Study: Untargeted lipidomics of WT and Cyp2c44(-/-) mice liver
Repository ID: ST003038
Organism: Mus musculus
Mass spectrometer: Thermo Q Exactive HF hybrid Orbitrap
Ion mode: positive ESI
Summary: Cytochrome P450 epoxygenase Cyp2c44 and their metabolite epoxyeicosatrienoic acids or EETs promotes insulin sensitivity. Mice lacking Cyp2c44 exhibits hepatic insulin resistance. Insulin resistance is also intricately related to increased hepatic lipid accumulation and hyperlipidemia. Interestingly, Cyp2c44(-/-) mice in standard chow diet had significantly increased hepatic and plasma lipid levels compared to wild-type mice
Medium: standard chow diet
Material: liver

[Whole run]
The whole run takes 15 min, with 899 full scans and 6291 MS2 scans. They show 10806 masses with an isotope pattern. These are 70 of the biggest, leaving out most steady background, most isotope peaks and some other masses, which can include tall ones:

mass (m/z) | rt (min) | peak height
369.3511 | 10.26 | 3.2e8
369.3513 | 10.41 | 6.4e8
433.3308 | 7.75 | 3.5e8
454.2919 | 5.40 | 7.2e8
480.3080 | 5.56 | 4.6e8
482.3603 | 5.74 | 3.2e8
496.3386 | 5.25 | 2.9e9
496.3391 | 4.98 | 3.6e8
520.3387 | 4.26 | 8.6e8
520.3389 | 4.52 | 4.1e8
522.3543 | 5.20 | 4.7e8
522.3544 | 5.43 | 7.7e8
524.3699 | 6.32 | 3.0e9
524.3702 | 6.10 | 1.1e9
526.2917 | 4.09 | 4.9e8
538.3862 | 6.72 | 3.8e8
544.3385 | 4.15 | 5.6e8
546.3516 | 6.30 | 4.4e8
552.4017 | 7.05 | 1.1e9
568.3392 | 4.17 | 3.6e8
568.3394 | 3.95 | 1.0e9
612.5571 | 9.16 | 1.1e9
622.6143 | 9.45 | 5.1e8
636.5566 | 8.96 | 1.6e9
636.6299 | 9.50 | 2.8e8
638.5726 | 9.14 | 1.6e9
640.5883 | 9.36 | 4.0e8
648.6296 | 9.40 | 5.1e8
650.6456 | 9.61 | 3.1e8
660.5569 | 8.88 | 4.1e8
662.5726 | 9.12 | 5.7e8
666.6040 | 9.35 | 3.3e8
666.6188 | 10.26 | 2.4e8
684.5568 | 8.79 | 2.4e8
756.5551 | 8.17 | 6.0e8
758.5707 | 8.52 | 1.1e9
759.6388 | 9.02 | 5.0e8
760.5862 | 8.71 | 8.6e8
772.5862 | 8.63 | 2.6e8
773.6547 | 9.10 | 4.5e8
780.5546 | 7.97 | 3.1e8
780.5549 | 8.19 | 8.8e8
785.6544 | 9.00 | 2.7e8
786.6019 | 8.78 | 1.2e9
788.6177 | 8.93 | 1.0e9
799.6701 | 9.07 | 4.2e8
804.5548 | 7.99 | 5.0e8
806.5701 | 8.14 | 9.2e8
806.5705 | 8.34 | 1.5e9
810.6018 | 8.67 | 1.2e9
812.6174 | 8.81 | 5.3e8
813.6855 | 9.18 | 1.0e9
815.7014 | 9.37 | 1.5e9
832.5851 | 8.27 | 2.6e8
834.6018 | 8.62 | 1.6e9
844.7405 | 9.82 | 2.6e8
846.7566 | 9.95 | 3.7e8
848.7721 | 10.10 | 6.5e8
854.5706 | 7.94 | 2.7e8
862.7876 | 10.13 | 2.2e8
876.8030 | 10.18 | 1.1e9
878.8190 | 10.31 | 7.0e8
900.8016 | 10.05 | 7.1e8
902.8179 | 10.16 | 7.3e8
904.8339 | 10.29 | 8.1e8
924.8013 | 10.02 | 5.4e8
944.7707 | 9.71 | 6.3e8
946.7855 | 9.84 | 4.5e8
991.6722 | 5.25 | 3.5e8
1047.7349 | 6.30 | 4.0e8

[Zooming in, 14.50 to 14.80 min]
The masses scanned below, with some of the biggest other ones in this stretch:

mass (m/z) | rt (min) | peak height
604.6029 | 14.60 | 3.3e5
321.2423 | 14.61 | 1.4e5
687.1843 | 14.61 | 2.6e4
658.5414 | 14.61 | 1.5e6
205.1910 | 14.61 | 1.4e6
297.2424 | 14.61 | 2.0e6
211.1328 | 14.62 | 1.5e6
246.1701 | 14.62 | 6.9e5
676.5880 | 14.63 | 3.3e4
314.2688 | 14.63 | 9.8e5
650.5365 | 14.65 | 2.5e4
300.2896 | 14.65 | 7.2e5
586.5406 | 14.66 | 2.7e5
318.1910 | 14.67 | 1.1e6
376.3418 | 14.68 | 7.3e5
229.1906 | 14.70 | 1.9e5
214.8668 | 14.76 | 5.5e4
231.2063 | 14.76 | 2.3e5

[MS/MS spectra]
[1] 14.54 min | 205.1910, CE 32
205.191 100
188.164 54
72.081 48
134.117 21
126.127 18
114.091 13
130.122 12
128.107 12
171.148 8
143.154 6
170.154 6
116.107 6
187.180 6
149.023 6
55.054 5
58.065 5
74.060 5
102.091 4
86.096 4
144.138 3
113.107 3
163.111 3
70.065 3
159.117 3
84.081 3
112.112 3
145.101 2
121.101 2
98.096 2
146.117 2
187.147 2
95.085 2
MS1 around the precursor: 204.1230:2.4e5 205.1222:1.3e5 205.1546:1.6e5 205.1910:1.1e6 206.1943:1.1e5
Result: Likely formula C10H24N2O2 ([M+H]+, ion C10H25N2O2+). Confidence 0.91. Class: Organonitrogen compounds.
Fragment ions: m/z 55.054 C4H7+; m/z 58.065 C3H8N+; m/z 70.065 C4H8N+; m/z 72.081 C4H10N+; m/z 74.060 C3H8NO+; m/z 84.081 C5H10N+; m/z 86.096 C5H12N+; m/z 95.085 C7H11+; m/z 98.096 C6H12N+; m/z 102.091 C5H12NO+; m/z 112.112 C7H14N+; m/z 116.107 C6H14NO+; m/z 126.127 C8H16N+; m/z 128.107 C7H14NO+; m/z 130.122 C7H16NO+; m/z 134.117 C6H16NO2+; m/z 143.154 C8H19N2+; m/z 144.138 C8H18NO+; m/z 146.117 C7H16NO2+; m/z 170.154 C10H20NO+; m/z 171.148 C9H19N2O+; m/z 187.180 C10H23N2O+; m/z 188.164 C10H22NO2+; m/z 205.191 C10H25N2O2+ (precursor)

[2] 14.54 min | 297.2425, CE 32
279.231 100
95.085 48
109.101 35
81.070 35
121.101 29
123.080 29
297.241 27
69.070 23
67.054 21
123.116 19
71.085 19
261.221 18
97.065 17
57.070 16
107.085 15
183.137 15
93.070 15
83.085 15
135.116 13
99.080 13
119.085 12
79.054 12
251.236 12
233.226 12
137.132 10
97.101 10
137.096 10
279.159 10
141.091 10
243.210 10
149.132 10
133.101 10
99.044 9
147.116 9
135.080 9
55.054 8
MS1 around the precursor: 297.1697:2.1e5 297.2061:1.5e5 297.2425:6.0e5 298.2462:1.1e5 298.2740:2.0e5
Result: Composition C18H33O3+; not identified further. Confidence 1.00.
Fragment ions: m/z 55.054 C4H7+; m/z 57.070 C4H9+; m/z 67.054 C5H7+; m/z 69.070 C5H9+; m/z 71.085 C5H11+; m/z 79.054 C6H7+; m/z 81.070 C6H9+; m/z 83.085 C6H11+; m/z 93.070 C7H9+; m/z 95.085 C7H11+; m/z 97.065 C6H9O+; m/z 97.101 C7H13+; m/z 99.044 C5H7O2+; m/z 99.080 C6H11O+; m/z 107.085 C8H11+; m/z 109.101 C8H13+; m/z 119.085 C9H11+; m/z 133.101 C10H13+; m/z 135.080 C9H11O+; m/z 135.116 C10H15+; m/z 137.096 C9H13O+; m/z 137.132 C10H17+; m/z 141.091 C8H13O2+; m/z 147.116 C11H15+; m/z 149.132 C11H17+; m/z 183.137 C11H19O2+; m/z 233.226 C17H29+; m/z 243.210 C18H27+; m/z 251.236 C17H31O+; m/z 261.221 C18H29O+; m/z 279.231 C18H31O2+; m/z 297.241 C18H33O3+ (precursor)

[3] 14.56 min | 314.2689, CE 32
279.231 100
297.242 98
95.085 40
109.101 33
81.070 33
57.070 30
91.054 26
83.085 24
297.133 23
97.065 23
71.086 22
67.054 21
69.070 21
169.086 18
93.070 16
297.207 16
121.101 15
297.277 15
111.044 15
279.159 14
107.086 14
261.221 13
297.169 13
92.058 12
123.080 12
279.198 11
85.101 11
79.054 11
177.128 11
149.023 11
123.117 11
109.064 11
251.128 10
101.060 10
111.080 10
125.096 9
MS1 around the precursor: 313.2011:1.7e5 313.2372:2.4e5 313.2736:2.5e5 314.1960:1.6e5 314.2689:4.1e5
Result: Likely formula C18H32O3 ([M+NH4]+, ion C18H36NO3+). Confidence 0.93.
Fragment ions: m/z 57.070 C4H9+; m/z 67.054 C5H7+; m/z 69.070 C5H9+; m/z 71.086 C5H11+; m/z 79.054 C6H7+; m/z 81.070 C6H9+; m/z 83.085 C6H11+; m/z 85.101 C6H13+; m/z 91.054 C7H7+; m/z 93.070 C7H9+; m/z 95.085 C7H11+; m/z 97.065 C6H9O+; m/z 101.060 C5H9O2+; m/z 107.086 C8H11+; m/z 109.064 C7H9O+; m/z 109.101 C8H13+; m/z 111.044 C6H7O2+; m/z 111.080 C7H11O+; m/z 125.096 C8H13O+; m/z 169.086 C9H13O3+; m/z 261.221 C18H29O+; m/z 279.231 C18H31O2+; m/z 297.242 C18H33O3+

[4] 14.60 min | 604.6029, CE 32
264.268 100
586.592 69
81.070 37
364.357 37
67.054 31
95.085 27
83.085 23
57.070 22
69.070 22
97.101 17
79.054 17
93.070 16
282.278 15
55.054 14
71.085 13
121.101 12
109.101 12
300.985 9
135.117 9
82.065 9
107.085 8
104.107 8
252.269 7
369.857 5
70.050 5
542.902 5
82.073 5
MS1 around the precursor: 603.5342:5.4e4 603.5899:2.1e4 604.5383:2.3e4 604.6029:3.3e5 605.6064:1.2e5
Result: Fragments are those of a ceramide. Mass fits Cer 18:1;O2/22:0, C40H79NO3, as [M+H-H2O]+.
Fragment ions: m/z 55.054 C4H7+; m/z 57.070 C4H9+; m/z 67.054 C5H7+; m/z 69.070 C5H9+; m/z 71.085 C5H11+; m/z 79.054 C6H7+; m/z 81.070 C6H9+; m/z 82.065 C5H8N+; m/z 83.085 C6H11+; m/z 93.070 C7H9+; m/z 95.085 C7H11+; m/z 97.101 C7H13+; m/z 107.085 C8H11+; m/z 109.101 C8H13+; m/z 135.117 C10H15+; m/z 252.269 C17H34N+; m/z 264.268 C18H34N+; m/z 282.278 C18H36NO+; m/z 364.357 C24H46NO+; m/z 586.592 C40H76NO+

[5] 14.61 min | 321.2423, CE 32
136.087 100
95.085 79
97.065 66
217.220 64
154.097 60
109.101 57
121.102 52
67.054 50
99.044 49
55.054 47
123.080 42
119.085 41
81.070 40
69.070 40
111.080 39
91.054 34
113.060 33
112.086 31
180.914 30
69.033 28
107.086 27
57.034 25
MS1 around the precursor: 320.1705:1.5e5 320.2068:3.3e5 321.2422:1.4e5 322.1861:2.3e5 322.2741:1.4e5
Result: Likely formula C20H32O3 ([M+H]+, ion C20H33O3+). Confidence 0.84. The spectrum may be mixed.
Candidates for C20H32O3 [M+H]+, with the chance of each: 0.07 CC1=CC(=O)CC2C1(C)CCC(C)C2(C)CCC(C)CC(=O)O; 0.05 6-Oxocativic acid, CC1=CC(=O)C2C(C)(C)CCCC2(C)C1CCC(C)CC(=O)O; 0.88 other
Fragment ions: m/z 55.054 C4H7+; m/z 57.034 C3H5O+; m/z 67.054 C5H7+; m/z 69.033 C4H5O+; m/z 69.070 C5H9+; m/z 81.070 C6H9+; m/z 91.054 C7H7+; m/z 95.085 C7H11+; m/z 97.065 C6H9O+; m/z 99.044 C5H7O2+; m/z 107.086 C8H11+; m/z 109.101 C8H13+; m/z 111.080 C7H11O+; m/z 113.060 C6H9O2+; m/z 119.085 C9H11+

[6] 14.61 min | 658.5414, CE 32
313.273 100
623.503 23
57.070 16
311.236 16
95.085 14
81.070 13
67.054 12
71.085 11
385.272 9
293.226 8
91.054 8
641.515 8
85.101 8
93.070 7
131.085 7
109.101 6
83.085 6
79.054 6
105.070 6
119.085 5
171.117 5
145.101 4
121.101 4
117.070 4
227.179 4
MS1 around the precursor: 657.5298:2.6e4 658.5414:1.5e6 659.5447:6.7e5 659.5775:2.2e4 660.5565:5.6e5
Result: Level 3: DG 16:0_22:6 | C41H68O5 | [M+NH4]+.
Fragment ions: m/z 57.070 C4H9+; m/z 67.054 C5H7+; m/z 71.085 C5H11+; m/z 79.054 C6H7+; m/z 81.070 C6H9+; m/z 83.085 C6H11+; m/z 85.101 C6H13+; m/z 91.054 C7H7+; m/z 93.070 C7H9+; m/z 95.085 C7H11+; m/z 105.070 C8H9+; m/z 109.101 C8H13+; m/z 117.070 C9H9+; m/z 119.085 C9H11+; m/z 131.085 C10H11+; m/z 145.101 C11H13+; m/z 171.117 C13H15+; m/z 227.179 C17H23+; m/z 293.226 C22H29+; m/z 311.236 C22H31O+; m/z 313.273 C19H37O3+; m/z 385.272 C25H37O3+; m/z 623.503 C41H67O4+; m/z 641.515 C41H69O5+

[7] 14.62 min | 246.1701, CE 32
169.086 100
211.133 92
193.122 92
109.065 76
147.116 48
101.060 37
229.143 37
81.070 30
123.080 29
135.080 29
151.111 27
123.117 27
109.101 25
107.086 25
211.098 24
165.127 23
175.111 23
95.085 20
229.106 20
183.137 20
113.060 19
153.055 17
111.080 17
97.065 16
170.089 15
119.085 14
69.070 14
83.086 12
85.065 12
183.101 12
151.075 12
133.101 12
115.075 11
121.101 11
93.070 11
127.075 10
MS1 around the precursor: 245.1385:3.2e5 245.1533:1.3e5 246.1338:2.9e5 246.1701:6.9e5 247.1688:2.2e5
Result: Composition C12H24NO4+; not identified further. Confidence 1.00.
Fragment ions: m/z 69.070 C5H9+; m/z 81.070 C6H9+; m/z 83.086 C6H11+; m/z 85.065 C5H9O+; m/z 93.070 C7H9+; m/z 95.085 C7H11+; m/z 97.065 C6H9O+; m/z 101.060 C5H9O2+; m/z 107.086 C8H11+; m/z 109.065 C7H9O+; m/z 109.101 C8H13+; m/z 111.080 C7H11O+; m/z 113.060 C6H9O2+; m/z 115.075 C6H11O2+; m/z 119.085 C9H11+; m/z 127.075 C7H11O2+; m/z 133.101 C10H13+; m/z 135.080 C9H11O+; m/z 147.116 C11H15+; m/z 151.075 C9H11O2+; m/z 151.111 C10H15O+; m/z 165.127 C11H17O+; m/z 169.086 C9H13O3+; m/z 175.111 C12H15O+; m/z 183.101 C10H15O3+; m/z 183.137 C11H19O2+; m/z 193.122 C12H17O2+; m/z 211.133 C12H19O3+; m/z 229.143 C12H21O4+

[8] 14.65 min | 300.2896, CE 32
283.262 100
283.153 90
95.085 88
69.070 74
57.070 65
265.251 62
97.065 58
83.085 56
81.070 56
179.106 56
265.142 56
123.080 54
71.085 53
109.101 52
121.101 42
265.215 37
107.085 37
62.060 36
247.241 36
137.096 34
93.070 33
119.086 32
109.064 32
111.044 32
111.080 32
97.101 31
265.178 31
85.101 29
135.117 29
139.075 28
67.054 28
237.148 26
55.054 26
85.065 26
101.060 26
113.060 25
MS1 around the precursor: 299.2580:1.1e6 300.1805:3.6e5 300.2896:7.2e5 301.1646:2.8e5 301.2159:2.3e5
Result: Composition C18H38NO2+; not identified further. Confidence 1.00.
Fragment ions: m/z 55.054 C4H7+; m/z 57.070 C4H9+; m/z 67.054 C5H7+; m/z 69.070 C5H9+; m/z 71.085 C5H11+; m/z 81.070 C6H9+; m/z 83.085 C6H11+; m/z 85.065 C5H9O+; m/z 85.101 C6H13+; m/z 93.070 C7H9+; m/z 95.085 C7H11+; m/z 97.065 C6H9O+; m/z 97.101 C7H13+; m/z 101.060 C5H9O2+; m/z 107.085 C8H11+; m/z 109.064 C7H9O+; m/z 109.101 C8H13+; m/z 111.080 C7H11O+; m/z 113.060 C6H9O2+; m/z 119.086 C9H11+; m/z 135.117 C10H15+; m/z 137.096 C9H13O+; m/z 247.241 C18H31+; m/z 265.251 C18H33O+; m/z 283.262 C18H35O2+

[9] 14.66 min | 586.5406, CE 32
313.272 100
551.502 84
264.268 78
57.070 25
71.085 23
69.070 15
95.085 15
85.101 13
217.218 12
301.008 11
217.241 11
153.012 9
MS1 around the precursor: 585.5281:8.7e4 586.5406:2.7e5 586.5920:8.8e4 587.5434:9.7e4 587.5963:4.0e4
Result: Composition C35H72NO5+; not identified further. Confidence 1.00. Class: Glycerolipids.
Fragment ions: m/z 57.070 C4H9+; m/z 69.070 C5H9+; m/z 71.085 C5H11+; m/z 85.101 C6H13+; m/z 95.085 C7H11+; m/z 264.268 C18H34N+; m/z 313.272 C19H37O3+; m/z 551.502 C35H67O4+

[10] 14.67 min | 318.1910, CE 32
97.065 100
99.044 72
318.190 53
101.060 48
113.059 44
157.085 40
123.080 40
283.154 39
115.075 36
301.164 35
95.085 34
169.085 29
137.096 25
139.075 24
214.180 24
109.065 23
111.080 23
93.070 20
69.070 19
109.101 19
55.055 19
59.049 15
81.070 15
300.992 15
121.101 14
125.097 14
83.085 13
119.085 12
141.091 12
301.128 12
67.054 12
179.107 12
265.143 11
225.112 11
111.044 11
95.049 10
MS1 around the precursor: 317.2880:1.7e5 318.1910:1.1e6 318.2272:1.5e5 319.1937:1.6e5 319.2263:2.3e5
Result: Composition C15H28NO6+; not identified further. Confidence 0.97.
Fragment ions: m/z 55.055 C4H7+; m/z 59.049 C3H7O+; m/z 67.054 C5H7+; m/z 69.070 C5H9+; m/z 81.070 C6H9+; m/z 83.085 C6H11+; m/z 93.070 C7H9+; m/z 95.049 C6H7O+; m/z 95.085 C7H11+; m/z 97.065 C6H9O+; m/z 99.044 C5H7O2+; m/z 101.060 C5H9O2+; m/z 109.065 C7H9O+; m/z 109.101 C8H13+; m/z 111.044 C6H7O2+; m/z 111.080 C7H11O+; m/z 113.059 C6H9O2+; m/z 115.075 C6H11O2+; m/z 119.085 C9H11+; m/z 125.097 C8H13O+; m/z 137.096 C9H13O+; m/z 139.075 C8H11O2+; m/z 141.091 C8H13O2+; m/z 157.085 C8H13O3+; m/z 169.085 C9H13O3+; m/z 214.180 C12H24NO2+; m/z 225.112 C12H17O4+; m/z 265.143 C15H21O4+; m/z 283.154 C15H23O5+; m/z 301.164 C15H25O6+; m/z 318.190 C15H28NO6+ (precursor)

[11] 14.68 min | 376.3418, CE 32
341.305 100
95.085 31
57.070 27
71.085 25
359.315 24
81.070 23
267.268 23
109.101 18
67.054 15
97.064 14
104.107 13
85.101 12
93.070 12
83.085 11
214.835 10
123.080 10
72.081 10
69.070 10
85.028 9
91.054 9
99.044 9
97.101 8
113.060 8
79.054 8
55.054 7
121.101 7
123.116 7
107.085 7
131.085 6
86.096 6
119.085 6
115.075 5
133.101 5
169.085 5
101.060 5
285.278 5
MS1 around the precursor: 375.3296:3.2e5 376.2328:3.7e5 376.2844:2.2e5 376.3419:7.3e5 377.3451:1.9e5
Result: Probably MG 18:0, C21H42O4, as [M+NH4]+. Confidence 0.81. The spectrum may be mixed.
Fragment ions: m/z 55.054 C4H7+; m/z 57.070 C4H9+; m/z 67.054 C5H7+; m/z 69.070 C5H9+; m/z 71.085 C5H11+; m/z 79.054 C6H7+; m/z 81.070 C6H9+; m/z 83.085 C6H11+; m/z 85.028 C4H5O2+; m/z 85.101 C6H13+; m/z 91.054 C7H7+; m/z 93.070 C7H9+; m/z 95.085 C7H11+; m/z 97.064 C6H9O+; m/z 97.101 C7H13+; m/z 99.044 C5H7O2+; m/z 101.060 C5H9O2+; m/z 107.085 C8H11+; m/z 109.101 C8H13+; m/z 113.060 C6H9O2+; m/z 115.075 C6H11O2+; m/z 119.085 C9H11+; m/z 131.085 C10H11+; m/z 133.101 C10H13+; m/z 267.268 C18H35O+; m/z 285.278 C18H37O2+; m/z 341.305 C21H41O3+; m/z 359.315 C21H43O4+

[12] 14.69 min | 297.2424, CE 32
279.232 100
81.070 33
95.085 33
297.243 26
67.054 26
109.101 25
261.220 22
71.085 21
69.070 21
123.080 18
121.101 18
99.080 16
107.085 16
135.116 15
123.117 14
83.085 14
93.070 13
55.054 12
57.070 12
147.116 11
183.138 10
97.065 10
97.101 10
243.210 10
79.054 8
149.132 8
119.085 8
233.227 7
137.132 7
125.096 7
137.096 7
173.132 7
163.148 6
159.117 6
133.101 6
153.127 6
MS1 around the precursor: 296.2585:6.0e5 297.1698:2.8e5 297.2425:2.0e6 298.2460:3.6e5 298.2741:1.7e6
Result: Composition C18H33O3+; not identified further. Confidence 1.00.
Fragment ions: m/z 55.054 C4H7+; m/z 57.070 C4H9+; m/z 67.054 C5H7+; m/z 69.070 C5H9+; m/z 71.085 C5H11+; m/z 79.054 C6H7+; m/z 81.070 C6H9+; m/z 83.085 C6H11+; m/z 93.070 C7H9+; m/z 95.085 C7H11+; m/z 97.065 C6H9O+; m/z 97.101 C7H13+; m/z 99.080 C6H11O+; m/z 107.085 C8H11+; m/z 109.101 C8H13+; m/z 119.085 C9H11+; m/z 125.096 C8H13O+; m/z 133.101 C10H13+; m/z 135.116 C10H15+; m/z 137.096 C9H13O+; m/z 137.132 C10H17+; m/z 147.116 C11H15+; m/z 149.132 C11H17+; m/z 153.127 C10H17O+; m/z 159.117 C12H15+; m/z 163.148 C12H19+; m/z 183.138 C11H19O2+; m/z 233.227 C17H29+; m/z 243.210 C18H27+; m/z 261.220 C18H29O+; m/z 279.232 C18H31O2+; m/z 297.243 C18H33O3+ (precursor)

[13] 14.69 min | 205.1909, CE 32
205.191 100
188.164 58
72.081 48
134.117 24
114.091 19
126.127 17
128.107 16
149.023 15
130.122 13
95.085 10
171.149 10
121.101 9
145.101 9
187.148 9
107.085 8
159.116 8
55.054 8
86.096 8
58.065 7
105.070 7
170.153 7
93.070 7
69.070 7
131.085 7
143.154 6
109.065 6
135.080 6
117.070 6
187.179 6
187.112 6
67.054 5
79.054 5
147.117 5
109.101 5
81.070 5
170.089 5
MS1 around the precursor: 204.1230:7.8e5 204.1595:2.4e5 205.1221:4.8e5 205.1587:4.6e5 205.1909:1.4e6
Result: Composition C10H25N2O2+; not identified further. Confidence 0.97.
Fragment ions: m/z 55.054 C4H7+; m/z 58.065 C3H8N+; m/z 67.054 C5H7+; m/z 69.070 C5H9+; m/z 72.081 C4H10N+; m/z 79.054 C6H7+; m/z 81.070 C6H9+; m/z 86.096 C5H12N+; m/z 93.070 C7H9+; m/z 95.085 C7H11+; m/z 105.070 C8H9+; m/z 107.085 C8H11+; m/z 109.065 C7H9O+; m/z 109.101 C8H13+; m/z 126.127 C8H16N+; m/z 128.107 C7H14NO+; m/z 130.122 C7H16NO+; m/z 134.117 C6H16NO2+; m/z 143.154 C8H19N2+; m/z 170.153 C10H20NO+; m/z 171.149 C9H19N2O+; m/z 187.179 C10H23N2O+; m/z 188.164 C10H22NO2+; m/z 205.191 C10H25N2O2+ (precursor)

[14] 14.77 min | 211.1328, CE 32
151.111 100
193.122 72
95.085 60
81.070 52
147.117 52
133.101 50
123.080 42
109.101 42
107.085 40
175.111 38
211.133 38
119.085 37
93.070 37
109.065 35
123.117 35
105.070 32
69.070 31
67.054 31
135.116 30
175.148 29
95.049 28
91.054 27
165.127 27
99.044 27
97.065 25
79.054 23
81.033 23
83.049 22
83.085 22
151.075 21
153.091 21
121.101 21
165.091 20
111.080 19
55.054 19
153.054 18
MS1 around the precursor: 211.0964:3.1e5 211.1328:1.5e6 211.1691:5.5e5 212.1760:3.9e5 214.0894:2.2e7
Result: Likely formula C12H18O3 ([M+H]+, ion C12H19O3+). Confidence 0.77. The spectrum may be mixed.
Fragment ions: m/z 55.054 C4H7+; m/z 67.054 C5H7+; m/z 69.070 C5H9+; m/z 79.054 C6H7+; m/z 81.033 C5H5O+; m/z 81.070 C6H9+; m/z 83.049 C5H7O+; m/z 83.085 C6H11+; m/z 91.054 C7H7+; m/z 93.070 C7H9+; m/z 95.049 C6H7O+; m/z 95.085 C7H11+; m/z 97.065 C6H9O+; m/z 99.044 C5H7O2+; m/z 105.070 C8H9+; m/z 107.085 C8H11+; m/z 109.065 C7H9O+; m/z 109.101 C8H13+; m/z 111.080 C7H11O+; m/z 119.085 C9H11+; m/z 133.101 C10H13+; m/z 135.116 C10H15+; m/z 147.117 C11H15+; m/z 151.075 C9H11O2+; m/z 151.111 C10H15O+; m/z 153.054 C8H9O3+; m/z 153.091 C9H13O2+; m/z 165.091 C10H13O2+; m/z 165.127 C11H17O+; m/z 175.111 C12H15O+; m/z 193.122 C12H17O2+; m/z 211.133 C12H19O3+ (precursor)

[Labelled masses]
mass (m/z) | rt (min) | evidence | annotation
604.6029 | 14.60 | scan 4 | Cer 18:1;O2/22:0, C40H79NO3 [M+H-H2O]+
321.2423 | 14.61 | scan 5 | probably C20H32O3 [M+H]+ (the spectrum may be mixed)
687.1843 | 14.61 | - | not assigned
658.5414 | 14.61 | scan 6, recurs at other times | DG 16:0_22:6, C41H68O5 [M+NH4]+ (perhaps background, or a peak's tail)
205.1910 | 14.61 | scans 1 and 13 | probably C10H24N2O2 [M+H]+
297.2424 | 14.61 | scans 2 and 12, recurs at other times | C18H33O3+ (perhaps background, or a peak's tail)
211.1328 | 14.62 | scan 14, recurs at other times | probably C12H18O3 [M+H]+ (the spectrum may be mixed) (perhaps background, or a peak's tail)
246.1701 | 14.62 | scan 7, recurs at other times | C12H24NO4+ (perhaps background, or a peak's tail)
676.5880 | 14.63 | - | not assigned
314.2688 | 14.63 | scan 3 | probably C18H32O3 [M+NH4]+
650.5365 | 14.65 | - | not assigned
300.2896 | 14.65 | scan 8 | C18H38NO2+
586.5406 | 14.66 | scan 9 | C35H72NO5+
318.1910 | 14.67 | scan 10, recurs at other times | C15H28NO6+ (perhaps background, or a peak's tail)
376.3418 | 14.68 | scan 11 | likely MG 18:0, C21H42O4 [M+NH4]+ (the spectrum may be mixed)
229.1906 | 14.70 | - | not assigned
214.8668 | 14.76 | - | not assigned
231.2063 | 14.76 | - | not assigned